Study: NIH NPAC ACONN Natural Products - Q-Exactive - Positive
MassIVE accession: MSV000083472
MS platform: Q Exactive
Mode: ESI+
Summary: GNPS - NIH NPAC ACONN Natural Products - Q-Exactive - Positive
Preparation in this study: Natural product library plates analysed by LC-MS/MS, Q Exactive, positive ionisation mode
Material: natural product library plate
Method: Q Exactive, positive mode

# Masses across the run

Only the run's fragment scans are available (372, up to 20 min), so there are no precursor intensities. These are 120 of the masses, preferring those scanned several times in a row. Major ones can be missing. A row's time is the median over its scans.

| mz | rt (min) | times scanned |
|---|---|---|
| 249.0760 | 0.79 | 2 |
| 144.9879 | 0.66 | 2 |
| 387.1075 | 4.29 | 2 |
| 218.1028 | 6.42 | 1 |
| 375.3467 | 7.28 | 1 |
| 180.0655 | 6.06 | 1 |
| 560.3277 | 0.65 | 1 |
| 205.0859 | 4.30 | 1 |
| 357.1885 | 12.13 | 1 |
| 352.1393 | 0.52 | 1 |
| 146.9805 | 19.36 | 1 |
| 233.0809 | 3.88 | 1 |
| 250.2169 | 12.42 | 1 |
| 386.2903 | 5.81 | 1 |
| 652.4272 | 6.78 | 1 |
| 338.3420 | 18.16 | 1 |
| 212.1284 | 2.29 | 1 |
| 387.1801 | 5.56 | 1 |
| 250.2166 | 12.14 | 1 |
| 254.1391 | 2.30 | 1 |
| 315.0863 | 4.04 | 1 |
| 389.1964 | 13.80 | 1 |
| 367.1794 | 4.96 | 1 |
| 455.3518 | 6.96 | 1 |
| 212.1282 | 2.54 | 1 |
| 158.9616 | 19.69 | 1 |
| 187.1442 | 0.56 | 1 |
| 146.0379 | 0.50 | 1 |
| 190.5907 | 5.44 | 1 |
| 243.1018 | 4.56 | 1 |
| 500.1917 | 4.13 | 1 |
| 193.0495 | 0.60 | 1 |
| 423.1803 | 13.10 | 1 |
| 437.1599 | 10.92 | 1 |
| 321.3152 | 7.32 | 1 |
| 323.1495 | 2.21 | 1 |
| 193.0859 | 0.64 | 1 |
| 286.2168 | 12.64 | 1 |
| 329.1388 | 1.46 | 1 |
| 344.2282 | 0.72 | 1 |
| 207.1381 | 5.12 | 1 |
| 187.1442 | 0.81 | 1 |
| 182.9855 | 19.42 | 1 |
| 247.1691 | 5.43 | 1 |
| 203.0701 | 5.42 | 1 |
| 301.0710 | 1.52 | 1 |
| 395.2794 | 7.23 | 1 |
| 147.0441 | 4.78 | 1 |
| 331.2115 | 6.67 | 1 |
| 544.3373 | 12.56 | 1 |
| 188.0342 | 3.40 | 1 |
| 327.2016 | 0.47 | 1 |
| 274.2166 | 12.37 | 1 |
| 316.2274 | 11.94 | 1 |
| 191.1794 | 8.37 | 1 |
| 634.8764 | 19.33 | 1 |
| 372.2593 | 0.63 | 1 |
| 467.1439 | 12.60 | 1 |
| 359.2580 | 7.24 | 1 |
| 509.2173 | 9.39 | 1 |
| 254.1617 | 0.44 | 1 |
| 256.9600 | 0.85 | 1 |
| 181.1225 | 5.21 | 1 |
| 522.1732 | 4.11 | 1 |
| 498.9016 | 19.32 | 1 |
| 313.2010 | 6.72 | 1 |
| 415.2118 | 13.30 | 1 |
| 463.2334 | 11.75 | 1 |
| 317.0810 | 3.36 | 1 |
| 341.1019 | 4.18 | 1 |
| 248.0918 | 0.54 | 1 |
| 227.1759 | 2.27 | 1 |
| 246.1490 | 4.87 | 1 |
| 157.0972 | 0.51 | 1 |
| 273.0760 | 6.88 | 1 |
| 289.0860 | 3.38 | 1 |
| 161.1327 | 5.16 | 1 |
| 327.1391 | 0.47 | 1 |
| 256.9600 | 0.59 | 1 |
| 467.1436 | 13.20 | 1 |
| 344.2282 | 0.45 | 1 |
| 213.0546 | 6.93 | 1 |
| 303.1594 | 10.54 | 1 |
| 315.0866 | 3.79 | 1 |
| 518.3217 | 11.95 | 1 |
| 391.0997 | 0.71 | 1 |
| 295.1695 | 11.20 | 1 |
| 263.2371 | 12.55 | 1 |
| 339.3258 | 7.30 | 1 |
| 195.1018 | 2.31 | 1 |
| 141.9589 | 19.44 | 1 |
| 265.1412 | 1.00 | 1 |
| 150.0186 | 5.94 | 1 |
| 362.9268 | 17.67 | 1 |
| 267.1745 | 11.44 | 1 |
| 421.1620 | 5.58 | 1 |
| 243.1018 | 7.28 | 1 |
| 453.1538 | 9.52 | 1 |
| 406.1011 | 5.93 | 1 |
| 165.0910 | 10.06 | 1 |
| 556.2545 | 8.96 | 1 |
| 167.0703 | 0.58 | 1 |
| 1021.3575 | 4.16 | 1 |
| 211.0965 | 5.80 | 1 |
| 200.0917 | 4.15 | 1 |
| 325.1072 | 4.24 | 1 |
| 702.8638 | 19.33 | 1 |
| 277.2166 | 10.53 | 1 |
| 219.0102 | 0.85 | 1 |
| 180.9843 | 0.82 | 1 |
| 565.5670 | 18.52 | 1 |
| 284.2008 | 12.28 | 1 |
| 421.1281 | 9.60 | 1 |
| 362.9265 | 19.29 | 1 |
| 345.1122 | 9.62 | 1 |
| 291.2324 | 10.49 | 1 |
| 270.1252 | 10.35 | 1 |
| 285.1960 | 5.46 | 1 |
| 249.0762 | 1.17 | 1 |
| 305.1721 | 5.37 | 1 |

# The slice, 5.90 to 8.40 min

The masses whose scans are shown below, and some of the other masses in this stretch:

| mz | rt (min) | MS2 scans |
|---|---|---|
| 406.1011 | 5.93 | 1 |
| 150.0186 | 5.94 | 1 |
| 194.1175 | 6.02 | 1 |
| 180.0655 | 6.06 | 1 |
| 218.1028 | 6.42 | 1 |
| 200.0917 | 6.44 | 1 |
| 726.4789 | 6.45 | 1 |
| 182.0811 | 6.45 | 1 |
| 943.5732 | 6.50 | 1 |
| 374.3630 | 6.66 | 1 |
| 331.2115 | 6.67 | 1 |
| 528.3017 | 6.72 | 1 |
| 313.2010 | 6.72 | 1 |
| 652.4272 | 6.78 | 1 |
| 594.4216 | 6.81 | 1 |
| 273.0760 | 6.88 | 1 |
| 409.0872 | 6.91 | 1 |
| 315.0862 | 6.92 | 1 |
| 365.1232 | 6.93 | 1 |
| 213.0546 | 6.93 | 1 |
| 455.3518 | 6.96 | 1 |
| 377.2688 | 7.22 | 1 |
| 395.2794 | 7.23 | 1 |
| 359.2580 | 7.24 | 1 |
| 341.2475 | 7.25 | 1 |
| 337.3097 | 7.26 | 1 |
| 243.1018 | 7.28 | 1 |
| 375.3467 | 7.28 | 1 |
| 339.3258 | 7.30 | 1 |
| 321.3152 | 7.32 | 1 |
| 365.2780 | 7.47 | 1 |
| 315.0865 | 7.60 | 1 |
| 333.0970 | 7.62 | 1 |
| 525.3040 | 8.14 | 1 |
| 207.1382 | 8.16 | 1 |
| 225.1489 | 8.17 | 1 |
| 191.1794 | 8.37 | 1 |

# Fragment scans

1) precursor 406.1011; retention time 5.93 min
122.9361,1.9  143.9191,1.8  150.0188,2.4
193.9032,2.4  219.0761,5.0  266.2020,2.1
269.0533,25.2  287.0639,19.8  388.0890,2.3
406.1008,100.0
Candidate ion formulas, none certain: C14H21N3O9P+, score 0.58; C19H17N3NaO6+, score 0.21. Top candidate: [M+H]+ of C14H20N3O9P. Assuming C14H21N3O9P+: assigned product ions: 287.0639 C7H16N2O8P+, 269.0533 C7H14N2O7P+, 219.0761 C11H11N2O3+, 150.0188 C7H4NO3+. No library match.

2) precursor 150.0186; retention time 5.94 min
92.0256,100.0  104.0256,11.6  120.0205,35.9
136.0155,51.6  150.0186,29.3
Tentative composition C7H4NO3+. Confidence 0.90.
Peak assignments:
- 150.0186 precursor
- 92.0256 C6H4O+•

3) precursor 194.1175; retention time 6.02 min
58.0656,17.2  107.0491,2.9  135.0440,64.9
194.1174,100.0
Tentatively (4-carboxyphenyl)methyl-trimethylazanium, C[N+](C)(C)Cc1ccc(C(=O)O)cc1 (C11H16NO2, [M]+). Confidence 0.58.
Peak assignments:
- 194.1174 precursor
- 135.0440 C8H7O2+ loss of C3H9N
- 107.0491 C7H7O+ loss of C4H9NO
- 58.0656 C3H8N+
Possible structures for C11H16NO2 [M]+ (probability):
- (4-carboxyphenyl)methyl-trimethylazanium, C[N+](C)(C)Cc1ccc(C(=O)O)cc1, p=58%
- (3-carboxyphenyl)methyl-trimethylazanium, C[N+](C)(C)Cc1cccc(C(=O)O)c1, p=6%
- none of these, p=36%

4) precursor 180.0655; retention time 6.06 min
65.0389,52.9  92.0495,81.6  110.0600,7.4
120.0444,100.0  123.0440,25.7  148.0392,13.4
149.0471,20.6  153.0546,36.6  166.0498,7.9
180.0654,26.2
The ion is C9H10NO3+. Confidence 0.98.
Peak assignments:
- 180.0654 precursor
- 166.0498 C8H8NO3+ loss of CH2
- 153.0546 C8H9O3+ loss of HCN
- 149.0471 C8H7NO2+•
- 148.0392 C8H6NO2+ loss of CH4O
- 123.0440 C7H7O2+ loss of C2H3NO
- 120.0444 C7H6NO+ loss of C2H4O2
- 110.0600 C6H8NO+ loss of C3H2O2
- 92.0495 C6H6N+ loss of C3H4O3
- 65.0389 C5H5+

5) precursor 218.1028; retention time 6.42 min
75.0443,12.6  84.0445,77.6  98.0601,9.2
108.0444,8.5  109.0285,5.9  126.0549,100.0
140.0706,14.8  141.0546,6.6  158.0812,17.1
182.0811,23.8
The ion is C9H16NO5+. Confidence 1.00.
Peak assignments:
- 182.0811 C9H12NO3+ loss of 2 H2O
- 158.0812 C7H12NO3+ loss of C2H4O2
- 141.0546 C7H9O3+ loss of C2H7NO2
- 140.0706 C7H10NO2+ loss of C2H6O3
- 126.0549 C6H8NO2+ loss of C3H8O3
- 109.0285 C6H5O2+
- 108.0444 C6H6NO+
- 98.0601 C5H8NO+
- 84.0445 C4H6NO+
- 75.0443 C3H7O2+

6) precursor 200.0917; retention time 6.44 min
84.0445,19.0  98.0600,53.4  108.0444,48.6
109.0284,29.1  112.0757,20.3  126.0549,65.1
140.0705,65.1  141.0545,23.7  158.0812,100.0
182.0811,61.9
The ion is C9H14NO4+. Confidence 1.00.
Peak assignments:
- 182.0811 C9H12NO3+ loss of H2O
- 158.0812 C7H12NO3+ loss of C2H2O
- 141.0545 C7H9O3+ loss of C2H5NO
- 140.0705 C7H10NO2+ loss of C2H4O2
- 126.0549 C6H8NO2+ loss of C3H6O2
- 112.0757 C6H10NO+ loss of C3H4O3
- 109.0284 C6H5O2+ loss of C3H9NO2
- 108.0444 C6H6NO+ loss of C3H8O3
- 98.0600 C5H8NO+
- 84.0445 C4H6NO+

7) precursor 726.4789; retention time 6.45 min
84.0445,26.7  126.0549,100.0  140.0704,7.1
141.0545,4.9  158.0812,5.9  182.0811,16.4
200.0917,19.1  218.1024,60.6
Tentative composition C39H68NO11+. Confidence 0.65.
Peak assignments:
- 218.1024 C9H16NO5+
- 200.0917 C9H14NO4+
- 182.0811 C9H12NO3+
- 158.0812 C7H12NO3+
- 141.0545 C7H9O3+
- 140.0704 C7H10NO2+
- 126.0549 C6H8NO2+
- 84.0445 C4H6NO+
Possible structures for C39H67NO11 [M+H]+ (probability):
- COCC1OC(OC2C(O)CC3(C)C4=CCC(C)(C(C)CCC5OC(C(C)(C)O)CCC5(C)O)C4CCC3OC2(C)C)C(NC(C)=O)C(O)C1O, p=17%
- COCC1OC(OC(C)(C)C2CCC3(C)C(O2)C(O)CC2(C)C(=C4CCC(O)C(C)(CCC(O)C(C)(C)O)C4)CCC23)C(NC(C)=O)C(O)C1O, p=14%
- none of these, p=69%

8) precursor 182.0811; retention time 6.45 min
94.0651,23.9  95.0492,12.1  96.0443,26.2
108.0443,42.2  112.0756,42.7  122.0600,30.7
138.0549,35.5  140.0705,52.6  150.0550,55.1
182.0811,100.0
The ion is C9H12NO3+. Possibly formed in the source. Confidence 0.99.
Peak assignments:
- 182.0811 precursor
- 150.0550 C8H8NO2+ loss of CH4O
- 140.0705 C7H10NO2+ loss of C2H2O
- 138.0549 C7H8NO2+ loss of C2H4O
- 122.0600 C7H8NO+ loss of C2H4O2
- 112.0756 C6H10NO+ loss of C3H2O2
- 108.0443 C6H6NO+ loss of C3H6O2
- 96.0443 C5H6NO+ loss of C4H6O2
- 95.0492 C6H7O+ loss of C3H5NO2
- 94.0651 C6H8N+ loss of C3H4O3

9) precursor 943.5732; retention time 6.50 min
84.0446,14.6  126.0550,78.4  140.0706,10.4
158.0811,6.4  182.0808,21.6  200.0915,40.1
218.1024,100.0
Tentative composition C48H83N2O16+. Confidence 0.73.
Peak assignments:
- 218.1024 C9H16NO5+
- 200.0915 C9H14NO4+
- 182.0808 C9H12NO3+
- 158.0811 C7H12NO3+
- 140.0706 C7H10NO2+
- 126.0550 C6H8NO2+
- 84.0446 C4H6NO+

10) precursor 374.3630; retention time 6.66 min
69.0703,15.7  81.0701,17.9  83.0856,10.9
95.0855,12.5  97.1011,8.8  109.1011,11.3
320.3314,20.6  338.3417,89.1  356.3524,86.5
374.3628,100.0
The ion is C22H48NO3+. Confidence 1.00.
Peak assignments:
- 374.3628 precursor
- 356.3524 C22H46NO2+ loss of H2O
- 338.3417 C22H44NO+ loss of 2 H2O
- 320.3314 C22H42N+ loss of 3 H2O
- 109.1011 C8H13+
- 97.1011 C7H13+
- 95.0855 C7H11+
- 83.0856 C6H11+
- 81.0701 C6H9+
- 69.0703 C5H9+

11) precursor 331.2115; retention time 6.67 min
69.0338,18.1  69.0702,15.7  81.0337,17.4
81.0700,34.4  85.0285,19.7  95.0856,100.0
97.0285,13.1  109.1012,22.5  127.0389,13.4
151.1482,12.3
The ion is C17H31O6+. Confidence 0.99.
Peak assignments:
- 151.1482 C11H19+
- 127.0389 C6H7O3+
- 109.1012 C8H13+
- 97.0285 C5H5O2+
- 95.0856 C7H11+
- 85.0285 C4H5O2+
- 81.0700 C6H9+
- 81.0337 C5H5O+
- 69.0702 C5H9+
- 69.0338 C4H5O+

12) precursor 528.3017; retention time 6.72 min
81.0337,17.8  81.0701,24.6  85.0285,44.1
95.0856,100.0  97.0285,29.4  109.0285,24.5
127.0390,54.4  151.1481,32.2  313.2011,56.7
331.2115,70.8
Likely formula C23H42O12 ([M+NH4]+, ion C23H46NO12+). Confidence 0.99. Likely class: Saccharolipids.
Peak assignments:
- 331.2115 C17H31O6+
- 151.1481 C11H19+
- 127.0390 C6H7O3+
- 109.0285 C6H5O2+
- 97.0285 C5H5O2+
- 95.0856 C7H11+
- 85.0285 C4H5O2+
- 81.0701 C6H9+
- 81.0337 C5H5O+
Possible structures for C23H42O12 [M+NH4]+ (probability):
- CC(C)CCCCCCCC(=O)OCC1OC(OC2OC(CO)C(O)C(O)C2O)C(O)C(O)C1O, p=9%
- CCCCCCCCCCC(=O)OCC1OC(OC2(CO)OC(CO)C(O)C2O)C(O)C(O)C1O, p=4%
- none of these, p=87%

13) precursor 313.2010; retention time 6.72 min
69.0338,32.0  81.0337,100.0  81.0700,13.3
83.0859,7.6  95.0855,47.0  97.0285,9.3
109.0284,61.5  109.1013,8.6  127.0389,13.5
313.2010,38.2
The ion is C17H29O5+. Confidence 0.92.
Peak assignments:
- 313.2010 precursor
- 127.0389 C6H7O3+
- 109.1013 C8H13+
- 109.0284 C6H5O2+
- 97.0285 C5H5O2+
- 95.0855 C7H11+
- 83.0859 C6H11+
- 81.0700 C6H9+
- 81.0337 C5H5O+
- 69.0338 C4H5O+
Possible structures for C17H32O7 [M+H-2H2O]+ (probability):
- CCCCCCCCCCC(=O)OC1C(O)C(O)C(O)C(O)C1O, p=17%
- none of these, p=83%

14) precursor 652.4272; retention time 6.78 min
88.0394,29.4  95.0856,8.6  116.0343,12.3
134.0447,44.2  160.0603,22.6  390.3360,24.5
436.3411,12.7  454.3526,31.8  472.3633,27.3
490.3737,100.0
The ion is C32H62NO12+. Confidence 0.93.
Peak assignments:
- 490.3737 C26H52NO7+
- 472.3633 C26H50NO6+
- 454.3526 C26H48NO5+
- 160.0603 C6H10NO4+
- 134.0447 C4H8NO4+
- 116.0343 C4H6NO3+
- 95.0856 C7H11+
- 88.0394 C3H6NO2+

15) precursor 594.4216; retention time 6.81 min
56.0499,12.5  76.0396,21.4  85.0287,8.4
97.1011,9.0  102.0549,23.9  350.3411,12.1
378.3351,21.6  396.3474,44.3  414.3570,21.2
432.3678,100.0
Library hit: 2-[[3,21-dihydroxy-20-[3,4,5-trihydroxy-6-(hydroxymethyl)oxan-2-yl]oxydocosan-2-yl]amino]acetic acid; C30H59NO10; [M+H]+; CC(O)C(CCCCCCCCCCCCCCCCC(O)C(C)NCC(=O)O)OC1OC(CO)C(O)C(O)C1O. Chain, branch and double-bond positions are not determined.
Peak assignments:
- 432.3678 C24H50NO5+
- 414.3570 C24H48NO4+
- 396.3474 C24H46NO3+
- 350.3411 C23H44NO+
- 102.0549 C4H8NO2+
- 97.1011 C7H13+
- 85.0287 C4H5O2+
- 76.0396 C2H6NO2+
- 56.0499 C3H6N+

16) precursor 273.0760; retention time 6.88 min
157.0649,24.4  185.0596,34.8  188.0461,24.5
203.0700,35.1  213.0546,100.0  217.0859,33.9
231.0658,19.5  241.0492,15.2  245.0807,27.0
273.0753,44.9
The ion is C15H13O5+. Confidence 1.00.
Peak assignments:
- 273.0753 precursor
- 245.0807 C14H13O4+ loss of CO
- 241.0492 C14H9O4+ loss of CH4O
- 231.0658 C13H11O4+ loss of C2H2O
- 217.0859 C13H13O3+ loss of C2O2
- 213.0546 C13H9O3+ loss of C2H4O2
- 203.0700 C12H11O3+ loss of C3H2O2
- 188.0461 C11H8O3+•
- 185.0596 C12H9O2+ loss of C3H4O3
- 157.0649 C11H9O+

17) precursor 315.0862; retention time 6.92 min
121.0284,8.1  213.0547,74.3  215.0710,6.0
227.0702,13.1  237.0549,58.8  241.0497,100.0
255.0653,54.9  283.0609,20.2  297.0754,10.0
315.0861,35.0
The ion is C17H15O6+. Confidence 1.00.
Peak assignments:
- 315.0861 precursor
- 297.0754 C17H13O5+ loss of H2O
- 283.0609 C16H11O5+ loss of CH4O
- 255.0653 C15H11O4+ loss of C2H4O2
- 241.0497 C14H9O4+ loss of C3H6O2
- 237.0549 C15H9O3+ loss of C2H6O3
- 227.0702 C14H11O3+ loss of C3H4O3
- 215.0710 C13H11O3+
- 213.0547 C13H9O3+
- 121.0284 C7H5O2+

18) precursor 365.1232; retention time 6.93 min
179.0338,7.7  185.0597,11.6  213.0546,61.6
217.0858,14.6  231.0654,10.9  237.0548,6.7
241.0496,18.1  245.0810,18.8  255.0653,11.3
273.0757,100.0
[M+H]+ of methyl 2-(9,10a-dihydroxy-4a-methoxy-1-methyl-5,10-dioxo-3,4-dihydro-1H-benzo[g]isochromen-3-yl)acetate (C18H20O8); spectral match. COC(=O)CC1CC2(OC)C(=O)c3cccc(O)c3C(=O)C2(O)C(C)O1 Regioisomers cannot be ruled out by MS2. Belongs to Naphthopyrans.
Peak assignments:
- 273.0757 C15H13O5+ loss of C3H8O3
- 255.0653 C15H11O4+
- 245.0810 C14H13O4+
- 237.0548 C15H9O3+
- 231.0654 C13H11O4+
- 217.0858 C13H13O3+
- 213.0546 C13H9O3+
- 185.0597 C12H9O2+
- 179.0338 C9H7O4+

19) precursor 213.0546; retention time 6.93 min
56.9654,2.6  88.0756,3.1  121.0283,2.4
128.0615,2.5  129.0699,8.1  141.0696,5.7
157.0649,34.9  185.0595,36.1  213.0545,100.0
The ion is C13H9O3+. Confidence 1.00.
Peak assignments:
- 213.0545 precursor
- 185.0595 C12H9O2+ loss of CO
- 157.0649 C11H9O+ loss of C2O2
- 141.0696 C11H9+ loss of C2O3
- 129.0699 C10H9+ loss of C3O3
- 121.0283 C7H5O2+ loss of C6H4O

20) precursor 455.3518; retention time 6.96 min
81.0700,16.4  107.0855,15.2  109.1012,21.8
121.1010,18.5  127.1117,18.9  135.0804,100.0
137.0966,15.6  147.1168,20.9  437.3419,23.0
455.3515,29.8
The ion is C30H47O3+. Confidence 0.99.
Peak assignments:
- 455.3515 precursor
- 437.3419 C30H45O2+ loss of H2O
- 147.1168 C11H15+
- 137.0966 C9H13O+
- 135.0804 C9H11O+
- 127.1117 C8H15O+
- 121.1010 C9H13+
- 109.1012 C8H13+
- 107.0855 C8H11+
- 81.0700 C6H9+

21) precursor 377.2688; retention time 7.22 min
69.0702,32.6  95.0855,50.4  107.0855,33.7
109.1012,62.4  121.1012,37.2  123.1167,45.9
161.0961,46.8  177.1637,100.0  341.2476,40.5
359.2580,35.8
The ion is C23H37O4+. Confidence 1.00.
Peak assignments:
- 359.2580 C23H35O3+ loss of H2O
- 341.2476 C23H33O2+ loss of 2 H2O
- 177.1637 C13H21+
- 161.0961 C11H13O+
- 123.1167 C9H15+
- 121.1012 C9H13+
- 109.1012 C8H13+
- 107.0855 C8H11+
- 95.0855 C7H11+
- 69.0702 C5H9+

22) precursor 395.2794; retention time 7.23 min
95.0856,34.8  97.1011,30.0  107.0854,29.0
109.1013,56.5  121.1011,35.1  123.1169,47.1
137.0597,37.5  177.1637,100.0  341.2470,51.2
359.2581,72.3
The ion is C23H39O5+. Confidence 0.99. Likely class: Prenol lipids.
Peak assignments:
- 359.2581 C23H35O3+ loss of 2 H2O
- 341.2470 C23H33O2+ loss of 3 H2O
- 177.1637 C13H21+
- 137.0597 C8H9O2+
- 123.1169 C9H15+
- 121.1011 C9H13+
- 109.1013 C8H13+
- 107.0854 C8H11+
- 97.1011 C7H13+
- 95.0856 C7H11+

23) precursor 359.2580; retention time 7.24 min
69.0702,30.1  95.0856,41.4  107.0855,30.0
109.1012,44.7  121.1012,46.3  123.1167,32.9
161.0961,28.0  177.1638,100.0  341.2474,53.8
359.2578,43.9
The ion is C23H35O3+. Confidence 0.99.
Peak assignments:
- 359.2578 precursor
- 341.2474 C23H33O2+ loss of H2O
- 177.1638 C13H21+
- 161.0961 C11H13O+
- 123.1167 C9H15+
- 121.1012 C9H13+
- 109.1012 C8H13+
- 107.0855 C8H11+
- 95.0856 C7H11+
- 69.0702 C5H9+

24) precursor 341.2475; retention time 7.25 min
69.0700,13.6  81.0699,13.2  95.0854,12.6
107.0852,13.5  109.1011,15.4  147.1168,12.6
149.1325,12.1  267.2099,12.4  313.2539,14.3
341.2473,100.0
The ion is C23H33O2+. Confidence 0.98.
Peak assignments:
- 341.2473 precursor
- 267.2099 C20H27+ loss of C3H6O2
- 149.1325 C11H17+
- 147.1168 C11H15+
- 109.1011 C8H13+
- 107.0852 C8H11+
- 95.0854 C7H11+
- 81.0699 C6H9+
- 69.0700 C5H9+

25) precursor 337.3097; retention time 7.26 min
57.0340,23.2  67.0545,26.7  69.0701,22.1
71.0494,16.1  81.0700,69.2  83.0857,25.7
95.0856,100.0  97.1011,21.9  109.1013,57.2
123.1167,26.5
The ion is C22H41O2+. Confidence 1.00. Likely class: Fatty Acyls.
Peak assignments:
- 123.1167 C9H15+
- 109.1013 C8H13+
- 97.1011 C7H13+
- 95.0856 C7H11+
- 83.0857 C6H11+
- 81.0700 C6H9+
- 71.0494 C4H7O+
- 69.0701 C5H9+
- 67.0545 C5H7+
- 57.0340 C3H5O+

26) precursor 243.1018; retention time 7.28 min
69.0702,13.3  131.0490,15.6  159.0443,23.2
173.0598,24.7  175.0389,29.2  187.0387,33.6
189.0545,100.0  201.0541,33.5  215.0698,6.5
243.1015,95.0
The ion is C15H15O3+. Confidence 1.00. Likely class: Coumarins and derivatives.
Peak assignments:
- 243.1015 precursor
- 215.0698 C13H11O3+ loss of C2H4
- 201.0541 C12H9O3+ loss of C3H6
- 189.0545 C11H9O3+ loss of C4H6
- 187.0387 C11H7O3+ loss of C4H8
- 175.0389 C10H7O3+ loss of C5H8
- 173.0598 C11H9O2+ loss of C4H6O
- 159.0443 C10H7O2+ loss of C5H8O
- 131.0490 C9H7O+
- 69.0702 C5H9+

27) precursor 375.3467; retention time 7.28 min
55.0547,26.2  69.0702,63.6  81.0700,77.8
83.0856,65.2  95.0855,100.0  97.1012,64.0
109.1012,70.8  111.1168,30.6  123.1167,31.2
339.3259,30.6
Likely formula C22H46O4 ([M+H]+, ion C22H47O4+). Confidence 0.90. Likely class: Fatty Acyls.
Peak assignments:
- 339.3259 C22H43O2+ loss of 2 H2O
- 123.1167 C9H15+
- 111.1168 C8H15+
- 109.1012 C8H13+
- 97.1012 C7H13+
- 95.0855 C7H11+
- 83.0856 C6H11+
- 81.0700 C6H9+
- 69.0702 C5H9+
- 55.0547 C4H7+

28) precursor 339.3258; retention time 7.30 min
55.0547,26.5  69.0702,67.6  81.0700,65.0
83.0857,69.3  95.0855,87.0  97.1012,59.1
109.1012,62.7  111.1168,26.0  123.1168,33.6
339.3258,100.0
Elutes with scan 27, and together they fit one molecule, C22H46O4, as [M+H]+ there and [M+H-2H2O]+ here. So this ion is probably C22H43O2+.
Peak assignments:
- 339.3258 precursor
- 123.1168 C9H15+
- 111.1168 C8H15+
- 109.1012 C8H13+
- 97.1012 C7H13+
- 95.0855 C7H11+
- 83.0857 C6H11+
- 81.0700 C6H9+
- 69.0702 C5H9+
- 55.0547 C4H7+

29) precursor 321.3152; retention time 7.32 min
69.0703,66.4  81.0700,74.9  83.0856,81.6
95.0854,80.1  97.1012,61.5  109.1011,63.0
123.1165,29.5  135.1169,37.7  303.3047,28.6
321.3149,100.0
The ion is C22H41O+. Confidence 1.00. Likely class: Fatty Acyls.
Peak assignments:
- 321.3149 precursor
- 303.3047 C22H39+ loss of H2O
- 135.1169 C10H15+
- 123.1165 C9H15+
- 109.1011 C8H13+
- 97.1012 C7H13+
- 95.0854 C7H11+
- 83.0856 C6H11+
- 81.0700 C6H9+
- 69.0703 C5H9+

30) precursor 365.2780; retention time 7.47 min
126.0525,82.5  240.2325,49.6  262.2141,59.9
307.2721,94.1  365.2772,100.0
Lauramidopropyl betaine, CCCCCCCCCCCC(=O)NCCC[N+](C)(C)CC(=O)[O-] or a close isomer (C19H38N2O3, [M+Na]+). Confidence 0.94. Likely class: Carboxylic acids and derivatives.
Peak assignments:
- 365.2772 precursor
- 307.2721 C17H36N2NaO+ loss of C2H2O2
- 262.2141 C15H29NNaO+
- 240.2325 C15H30NO+
- 126.0525 C4H9NNaO2+

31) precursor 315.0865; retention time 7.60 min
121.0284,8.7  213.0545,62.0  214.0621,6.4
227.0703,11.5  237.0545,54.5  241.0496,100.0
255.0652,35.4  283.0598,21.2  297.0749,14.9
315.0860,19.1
The ion is C17H15O6+. Confidence 1.00.
Peak assignments:
- 315.0860 precursor
- 297.0749 C17H13O5+ loss of H2O
- 283.0598 C16H11O5+ loss of CH4O
- 255.0652 C15H11O4+ loss of C2H4O2
- 241.0496 C14H9O4+ loss of C3H6O2
- 237.0545 C15H9O3+ loss of C2H6O3
- 227.0703 C14H11O3+ loss of C3H4O3
- 213.0545 C13H9O3+
- 121.0284 C7H5O2+

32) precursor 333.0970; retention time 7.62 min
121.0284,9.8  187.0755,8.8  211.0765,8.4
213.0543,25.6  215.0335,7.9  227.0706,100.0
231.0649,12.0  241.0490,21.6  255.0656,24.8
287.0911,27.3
[M+H]+ of C17H16O7; probably COC(=O)CC1CC23OC2(C(=O)c2c(O)cccc2C3=O)C(C)O1 or a near isomer. Confidence 0.76.
Peak assignments:
- 287.0911 C16H15O5+ loss of CH2O2
- 255.0656 C15H11O4+ loss of C2H6O3
- 241.0490 C14H9O4+ loss of C3H8O3
- 231.0649 C13H11O4+
- 227.0706 C14H11O3+
- 215.0335 C12H7O4+
- 213.0543 C13H9O3+
- 187.0755 C12H11O2+
- 121.0284 C7H5O2+
Possible structures for C17H16O7 [M+H]+ (probability):
- COC(=O)CC1CC23OC2(C(=O)c2c(O)cccc2C3=O)C(C)O1, p=41%
- COC(=O)CC1OC(C)C2=C(O)c3c(O)cccc3C(=O)C23OC13, p=10%
- none of these, p=49%

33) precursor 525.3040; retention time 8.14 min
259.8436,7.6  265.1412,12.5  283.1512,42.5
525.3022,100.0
Tentative composition C26H46NaO9+. Confidence 0.85.
Peak assignments:
- 525.3022 precursor
- 283.1512 C13H24NaO5+
- 265.1412 C13H22NaO4+

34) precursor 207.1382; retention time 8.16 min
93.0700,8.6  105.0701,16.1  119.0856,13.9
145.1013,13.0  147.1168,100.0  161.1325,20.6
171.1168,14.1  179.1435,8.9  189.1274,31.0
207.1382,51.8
The ion is C13H19O2+. Confidence 1.00.
Peak assignments:
- 207.1382 precursor
- 189.1274 C13H17O+ loss of H2O
- 179.1435 C12H19O+ loss of CO
- 171.1168 C13H15+ loss of 2 H2O
- 161.1325 C12H17+ loss of CH2O2
- 147.1168 C11H15+ loss of C2H4O2
- 145.1013 C11H13+ loss of C2H6O2
- 119.0856 C9H11+ loss of C4H8O2
- 105.0701 C8H9+
- 93.0700 C7H9+

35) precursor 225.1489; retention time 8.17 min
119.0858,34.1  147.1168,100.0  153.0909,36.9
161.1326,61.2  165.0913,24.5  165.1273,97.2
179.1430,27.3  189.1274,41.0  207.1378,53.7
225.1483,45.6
Likely formula C13H20O3 ([M+H]+, ion C13H21O3+). Confidence 0.71.
Peak assignments:
- 225.1483 precursor
- 207.1378 C13H19O2+ loss of H2O
- 189.1274 C13H17O+ loss of 2 H2O
- 179.1430 C12H19O+ loss of CH2O2
- 165.1273 C11H17O+ loss of C2H4O2
- 165.0913 C10H13O2+ loss of C3H8O
- 161.1326 C12H17+ loss of CH2O2 + H2O
- 153.0909 C9H13O2+ loss of C4H8O
- 147.1168 C11H15+ loss of C2H6O3
- 119.0858 C9H11+

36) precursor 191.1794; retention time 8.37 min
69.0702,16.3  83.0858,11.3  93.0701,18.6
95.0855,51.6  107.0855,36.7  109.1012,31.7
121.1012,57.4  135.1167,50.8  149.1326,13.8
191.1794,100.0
The ion is C14H23+. Confidence 1.00.
Peak assignments:
- 191.1794 precursor
- 149.1326 C11H17+ loss of C3H6
- 135.1167 C10H15+ loss of C4H8
- 121.1012 C9H13+ loss of C5H10
- 109.1012 C8H13+ loss of C6H10
- 107.0855 C8H11+ loss of C6H12
- 95.0855 C7H11+ loss of C7H12
- 93.0701 C7H9+ loss of C7H14
- 83.0858 C6H11+
- 69.0702 C5H9+

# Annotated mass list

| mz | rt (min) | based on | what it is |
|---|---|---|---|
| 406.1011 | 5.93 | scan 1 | unlabelled |
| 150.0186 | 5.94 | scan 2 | tentatively C7H4NO3+ |
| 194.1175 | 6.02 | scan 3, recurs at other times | tentatively (4-carboxyphenyl)methyl-trimethylazanium, C11H16NO2 [M]+, usually a lab contaminant (perhaps background, or a peak's tail) |
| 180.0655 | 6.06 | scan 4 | C9H10NO3+ |
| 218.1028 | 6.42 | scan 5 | C9H16NO5+ |
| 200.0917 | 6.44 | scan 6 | C9H14NO4+ |
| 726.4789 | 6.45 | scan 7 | tentatively C39H68NO11+ |
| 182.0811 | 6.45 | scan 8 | C9H12NO3+ |
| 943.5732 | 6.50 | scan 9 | tentatively C48H83N2O16+ |
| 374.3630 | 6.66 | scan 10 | C22H48NO3+ |
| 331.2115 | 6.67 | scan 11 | C17H31O6+ |
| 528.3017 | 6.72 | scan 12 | probably C23H42O12 [M+NH4]+ |
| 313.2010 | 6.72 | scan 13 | C17H29O5+ |
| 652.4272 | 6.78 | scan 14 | C32H62NO12+ |
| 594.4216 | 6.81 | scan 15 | putatively 2-[[3,21-dihydroxy-20-[3,4,5-trihydroxy-6-(hydroxymethyl)oxan-2-yl]oxydocosan-2-yl]amino]acetic acid or an isomer, C30H59NO10 [M+H]+ |
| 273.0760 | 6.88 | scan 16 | C15H13O5+ |
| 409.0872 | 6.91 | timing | probably [M+2Na-H]+ of the molecule that gives 365.1232 (C18H20O8) |
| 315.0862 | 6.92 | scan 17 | C17H15O6+ |
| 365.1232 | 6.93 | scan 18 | putatively methyl 2-(9,10a-dihydroxy-4a-methoxy-1-methyl-5,10-dioxo-3,4-dihydro-1H-benzo[g]isochromen-3-yl)acetate, C18H20O8 [M+H]+ |
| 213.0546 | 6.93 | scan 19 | C13H9O3+ |
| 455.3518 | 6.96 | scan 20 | C30H47O3+ |
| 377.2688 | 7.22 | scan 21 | C23H37O4+ |
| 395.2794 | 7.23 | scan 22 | C23H39O5+ |
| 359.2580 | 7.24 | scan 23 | C23H35O3+ |
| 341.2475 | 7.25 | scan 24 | C23H33O2+ |
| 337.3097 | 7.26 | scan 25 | C22H41O2+ |
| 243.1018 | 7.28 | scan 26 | C15H15O3+ |
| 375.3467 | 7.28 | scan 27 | probably C22H46O4 [M+H]+ |
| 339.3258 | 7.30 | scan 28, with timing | probably [M+H-2H2O]+ of the molecule that gives 375.3467 (C22H46O4) |
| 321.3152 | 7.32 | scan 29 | C22H41O+ |
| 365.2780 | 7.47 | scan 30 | Lauramidopropyl betaine or an isomer, C19H38N2O3 [M+Na]+, usually a lab contaminant |
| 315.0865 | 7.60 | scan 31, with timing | probably [M+H-H2O]+ of the molecule that gives 333.0970 (C17H16O7) |
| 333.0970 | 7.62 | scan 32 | likely COC(=O)CC1CC23OC2(C(=O)c2c(O)cccc2C3=O)C(C)O1 or an isomer, C17H16O7 [M+H]+ |
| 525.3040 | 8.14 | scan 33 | tentatively C26H46NaO9+ |
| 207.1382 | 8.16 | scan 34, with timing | probably [M+H-H2O]+ of the molecule that gives 225.1489 (C13H20O3) |
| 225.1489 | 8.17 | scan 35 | probably C13H20O3 [M+H]+ |
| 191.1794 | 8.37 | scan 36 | C14H23+ |

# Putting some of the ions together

- At 6.93 min, 2 masses probably come from one molecule, putatively methyl 2-(9,10a-dihydroxy-4a-methoxy-1-methyl-5,10-dioxo-3,4-dihydro-1H-benzo[g]isochromen-3-yl)acetate (C18H20O8): 365.1232 [M+H]+ and 409.0872 [M+2Na-H]+.
- At 7.28 min, 2 masses probably come from one molecule, C22H46O4: 375.3467 [M+H]+ and 339.3258 [M+H-2H2O]+.
- At 7.62 min, 2 masses probably come from one molecule, likely COC(=O)CC1CC23OC2(C(=O)c2c(O)cccc2C3=O)C(C)O1 or an isomer (C17H16O7): 333.0970 [M+H]+ and 315.0865 [M+H-H2O]+.
- At 8.17 min, 2 masses probably come from one molecule, C13H20O3: 225.1489 [M+H]+ and 207.1382 [M+H-H2O]+.